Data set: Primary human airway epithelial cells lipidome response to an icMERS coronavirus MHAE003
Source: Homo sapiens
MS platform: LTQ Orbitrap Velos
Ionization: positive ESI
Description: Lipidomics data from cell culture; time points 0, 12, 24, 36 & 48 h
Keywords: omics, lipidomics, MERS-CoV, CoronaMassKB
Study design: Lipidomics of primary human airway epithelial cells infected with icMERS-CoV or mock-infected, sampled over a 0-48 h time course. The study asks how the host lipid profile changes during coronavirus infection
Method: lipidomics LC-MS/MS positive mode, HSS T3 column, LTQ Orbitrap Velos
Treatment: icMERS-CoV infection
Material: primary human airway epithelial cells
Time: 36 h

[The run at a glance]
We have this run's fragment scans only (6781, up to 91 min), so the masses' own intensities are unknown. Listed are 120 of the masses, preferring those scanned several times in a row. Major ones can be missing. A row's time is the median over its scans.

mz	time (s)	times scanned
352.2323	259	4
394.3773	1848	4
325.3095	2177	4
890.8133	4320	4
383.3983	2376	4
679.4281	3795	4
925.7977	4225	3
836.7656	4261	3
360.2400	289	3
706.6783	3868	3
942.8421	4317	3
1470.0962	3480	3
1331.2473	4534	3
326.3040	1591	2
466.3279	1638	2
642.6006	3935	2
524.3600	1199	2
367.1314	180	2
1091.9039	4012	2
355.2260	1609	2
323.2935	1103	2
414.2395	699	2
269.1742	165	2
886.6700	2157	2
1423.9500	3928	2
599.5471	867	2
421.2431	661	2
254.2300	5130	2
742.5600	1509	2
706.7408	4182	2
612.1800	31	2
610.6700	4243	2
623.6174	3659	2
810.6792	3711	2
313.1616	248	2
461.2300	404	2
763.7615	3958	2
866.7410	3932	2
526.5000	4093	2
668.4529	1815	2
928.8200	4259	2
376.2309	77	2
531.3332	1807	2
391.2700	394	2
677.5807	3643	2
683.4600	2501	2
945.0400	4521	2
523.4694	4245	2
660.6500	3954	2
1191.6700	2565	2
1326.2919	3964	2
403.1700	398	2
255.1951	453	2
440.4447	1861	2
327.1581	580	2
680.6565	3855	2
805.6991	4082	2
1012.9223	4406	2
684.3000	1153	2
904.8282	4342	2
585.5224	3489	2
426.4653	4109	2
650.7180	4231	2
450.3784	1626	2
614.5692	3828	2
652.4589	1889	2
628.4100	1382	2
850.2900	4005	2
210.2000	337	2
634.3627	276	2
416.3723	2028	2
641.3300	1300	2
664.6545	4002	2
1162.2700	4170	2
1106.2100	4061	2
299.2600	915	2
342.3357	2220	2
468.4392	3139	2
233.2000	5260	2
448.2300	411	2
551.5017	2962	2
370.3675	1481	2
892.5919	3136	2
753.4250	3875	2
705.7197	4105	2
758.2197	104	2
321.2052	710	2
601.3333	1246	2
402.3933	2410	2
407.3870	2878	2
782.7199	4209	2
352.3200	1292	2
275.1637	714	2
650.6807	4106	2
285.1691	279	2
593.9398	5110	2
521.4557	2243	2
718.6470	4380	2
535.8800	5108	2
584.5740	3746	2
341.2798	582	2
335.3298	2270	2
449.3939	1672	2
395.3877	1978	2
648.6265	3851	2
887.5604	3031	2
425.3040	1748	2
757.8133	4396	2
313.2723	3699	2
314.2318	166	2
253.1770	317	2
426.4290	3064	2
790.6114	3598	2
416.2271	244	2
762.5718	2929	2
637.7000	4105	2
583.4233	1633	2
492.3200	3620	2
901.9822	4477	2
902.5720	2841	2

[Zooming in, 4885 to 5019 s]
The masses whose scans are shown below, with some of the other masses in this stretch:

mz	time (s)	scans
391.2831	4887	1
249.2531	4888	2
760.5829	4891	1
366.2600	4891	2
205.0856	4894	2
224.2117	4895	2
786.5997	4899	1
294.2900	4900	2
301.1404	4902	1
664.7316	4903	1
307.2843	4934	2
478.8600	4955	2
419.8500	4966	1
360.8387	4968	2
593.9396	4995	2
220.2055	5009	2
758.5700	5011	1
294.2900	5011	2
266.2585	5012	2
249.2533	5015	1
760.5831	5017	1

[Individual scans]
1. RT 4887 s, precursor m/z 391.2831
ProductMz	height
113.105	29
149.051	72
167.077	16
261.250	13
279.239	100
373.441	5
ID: Best ion formula, uncertain: C24H39O4+. A better scan would help confirm this. Some main peaks are unassigned, so the spectrum may be mixed.

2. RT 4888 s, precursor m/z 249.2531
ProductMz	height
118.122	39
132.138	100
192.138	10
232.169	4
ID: Fragments with one fitting formula: 132.138 C7H18NO+, 118.122 C6H16NO+.

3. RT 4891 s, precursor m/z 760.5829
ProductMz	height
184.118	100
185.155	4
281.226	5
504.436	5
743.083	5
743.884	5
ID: Best ion formula, uncertain: C42H83NO8P+. A better scan would help confirm this. Some main peaks are unassigned, so the spectrum may be mixed.

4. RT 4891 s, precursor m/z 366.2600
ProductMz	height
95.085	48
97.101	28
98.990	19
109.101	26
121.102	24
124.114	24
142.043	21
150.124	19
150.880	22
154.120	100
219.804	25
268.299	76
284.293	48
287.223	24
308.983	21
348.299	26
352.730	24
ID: Fragments with one fitting formula: 109.101 C8H13+, 97.101 C7H13+, 95.085 C7H11+.

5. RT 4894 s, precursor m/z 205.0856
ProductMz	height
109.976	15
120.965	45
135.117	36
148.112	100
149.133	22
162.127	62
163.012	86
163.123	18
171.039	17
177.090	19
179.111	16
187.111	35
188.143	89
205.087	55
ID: Best ion formula, uncertain: C12H13O3+. This spectrum alone may not be enough to confirm it.

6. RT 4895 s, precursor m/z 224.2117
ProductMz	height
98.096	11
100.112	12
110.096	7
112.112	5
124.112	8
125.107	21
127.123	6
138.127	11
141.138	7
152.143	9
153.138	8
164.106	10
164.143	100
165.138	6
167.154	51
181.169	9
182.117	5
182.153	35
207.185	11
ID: Ion C13H26N3+, likely [M+H]+ of C13H25N3; structure open.
Chance of each structure for C13H25N3 [M+H]+: CC(C)C1N2CC3(C)CN1CC(C)(C2)C3N 0.11; none of these 0.89
Peak assignments: m/z 207.185 C13H23N2+ (NH3 lost); m/z 181.169 C11H21N2+ (C2H5N lost); m/z 167.154 C10H19N2+ (C3H7N lost); m/z 165.138 C10H17N2+ (C3H9N lost); m/z 164.143 C11H18N+ (C2H8N2 lost); m/z 153.138 C9H17N2+ (C4H9N lost); m/z 152.143 C10H18N+ (C3H8N2 lost); m/z 141.138 C8H17N2+ (C5H9N lost); m/z 138.127 C9H16N+ (C4H10N2 lost); m/z 127.123 C7H15N2+ (C6H11N lost); m/z 125.107 C7H13N2+ (C6H13N lost); m/z 124.112 C8H14N+; m/z 112.112 C7H14N+; m/z 110.096 C7H12N+; m/z 100.112 C6H14N+; m/z 98.096 C6H12N+

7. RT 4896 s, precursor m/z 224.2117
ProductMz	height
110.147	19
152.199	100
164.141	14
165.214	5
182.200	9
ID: Ion formula C13H26N3+; adduct and structure open. A better scan would help confirm this. Some main peaks are unassigned, so the spectrum may be mixed.

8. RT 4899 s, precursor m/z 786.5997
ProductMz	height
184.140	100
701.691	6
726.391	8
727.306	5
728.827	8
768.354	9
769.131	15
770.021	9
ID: Best ion formula, uncertain: C44H85NO8P+. Some main peaks are unassigned, so the spectrum may be mixed.

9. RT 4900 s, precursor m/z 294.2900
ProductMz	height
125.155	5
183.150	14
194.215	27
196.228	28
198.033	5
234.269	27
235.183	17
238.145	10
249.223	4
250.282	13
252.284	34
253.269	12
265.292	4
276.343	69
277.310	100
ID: Ion formula C18H36N3+; adduct and structure open. A better scan would help confirm this. Some main peaks are unassigned, so the spectrum may be mixed.

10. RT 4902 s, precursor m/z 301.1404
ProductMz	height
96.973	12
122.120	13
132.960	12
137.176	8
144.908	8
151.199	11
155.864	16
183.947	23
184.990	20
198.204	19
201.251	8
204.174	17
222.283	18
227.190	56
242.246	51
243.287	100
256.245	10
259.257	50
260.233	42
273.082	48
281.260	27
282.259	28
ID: Best ion formula, uncertain: C16H22NaO4+. Another ion of the same compound would help confirm this.

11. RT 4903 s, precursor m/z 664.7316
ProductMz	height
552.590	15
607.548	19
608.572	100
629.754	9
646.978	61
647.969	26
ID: Reads as inorganic or metal-containing ion. A better scan would help confirm this.

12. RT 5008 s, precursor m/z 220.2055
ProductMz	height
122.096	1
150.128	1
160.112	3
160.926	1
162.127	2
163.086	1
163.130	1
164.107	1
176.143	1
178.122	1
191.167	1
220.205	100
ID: Best ion formula, uncertain: C15H26N+.

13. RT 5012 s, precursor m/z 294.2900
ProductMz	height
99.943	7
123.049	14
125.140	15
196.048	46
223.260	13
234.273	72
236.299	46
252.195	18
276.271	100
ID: Ion formula C18H36N3+; adduct and structure open. A better scan would help confirm this. Some main peaks are unassigned, so the spectrum may be mixed.

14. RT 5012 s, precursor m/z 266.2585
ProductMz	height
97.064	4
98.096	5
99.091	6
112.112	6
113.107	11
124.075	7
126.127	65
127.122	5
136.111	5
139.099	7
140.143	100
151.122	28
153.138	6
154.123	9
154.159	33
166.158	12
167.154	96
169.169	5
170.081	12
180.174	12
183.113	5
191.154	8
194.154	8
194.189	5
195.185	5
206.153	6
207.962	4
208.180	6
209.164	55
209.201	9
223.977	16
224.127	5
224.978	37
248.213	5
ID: Formula candidates: C16H32N3+, score 0.14. Fragments with one fitting formula: 167.154 C10H19N2+, 166.158 C11H20N+, 154.159 C10H20N+, 153.138 C9H17N2+, 151.122 C9H15N2+, 140.143 C9H18N+, 126.127 C8H16N+, 113.107 C6H13N2+, 112.112 C7H14N+, 99.091 C5H11N2+, 98.096 C6H12N+.

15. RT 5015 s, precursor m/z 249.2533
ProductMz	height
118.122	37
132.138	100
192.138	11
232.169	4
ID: Fragments with one fitting formula: 132.138 C7H18NO+, 118.122 C6H16NO+.

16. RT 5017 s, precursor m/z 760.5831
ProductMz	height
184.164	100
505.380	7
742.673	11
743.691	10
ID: Best ion formula, uncertain: C42H83NO8P+. A better scan would help confirm this. Some main peaks are unassigned, so the spectrum may be mixed.

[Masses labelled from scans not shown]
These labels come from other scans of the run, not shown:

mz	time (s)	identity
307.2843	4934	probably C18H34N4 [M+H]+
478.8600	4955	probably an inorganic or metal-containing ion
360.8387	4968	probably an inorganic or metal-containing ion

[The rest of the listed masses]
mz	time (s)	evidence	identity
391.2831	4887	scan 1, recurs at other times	tentatively C24H39O4+ (the spectrum may be mixed) (perhaps background, or a peak's tail)
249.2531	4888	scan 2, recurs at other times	unassigned (perhaps background, or a peak's tail)
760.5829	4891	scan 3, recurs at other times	tentatively C42H83NO8P+ (the spectrum may be mixed) (perhaps background, or a peak's tail)
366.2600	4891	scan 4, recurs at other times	unassigned (perhaps background, or a peak's tail)
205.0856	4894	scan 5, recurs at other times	tentatively C12H13O3+ (perhaps background, or a peak's tail)
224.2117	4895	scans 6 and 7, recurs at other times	probably C13H25N3 [M+H]+ (perhaps background, or a peak's tail)
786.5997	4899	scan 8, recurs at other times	tentatively C44H85NO8P+ (the spectrum may be mixed) (perhaps background, or a peak's tail)
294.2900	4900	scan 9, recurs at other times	probably C18H36N3+ (the spectrum may be mixed) (perhaps background, or a peak's tail)
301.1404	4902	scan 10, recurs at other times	tentatively C16H22NaO4+ (perhaps background, or a peak's tail)
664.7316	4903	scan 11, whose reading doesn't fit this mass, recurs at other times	unassigned (perhaps background, or a peak's tail)
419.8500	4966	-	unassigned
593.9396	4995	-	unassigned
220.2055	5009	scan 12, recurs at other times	tentatively C15H26N+ (perhaps background, or a peak's tail)
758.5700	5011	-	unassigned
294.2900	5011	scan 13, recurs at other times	probably C18H36N3+ (the spectrum may be mixed) (perhaps background, or a peak's tail)
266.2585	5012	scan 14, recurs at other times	unassigned (perhaps background, or a peak's tail)
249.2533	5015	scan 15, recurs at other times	unassigned (perhaps background, or a peak's tail)
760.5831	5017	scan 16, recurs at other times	tentatively C42H83NO8P+ (the spectrum may be mixed) (perhaps background, or a peak's tail)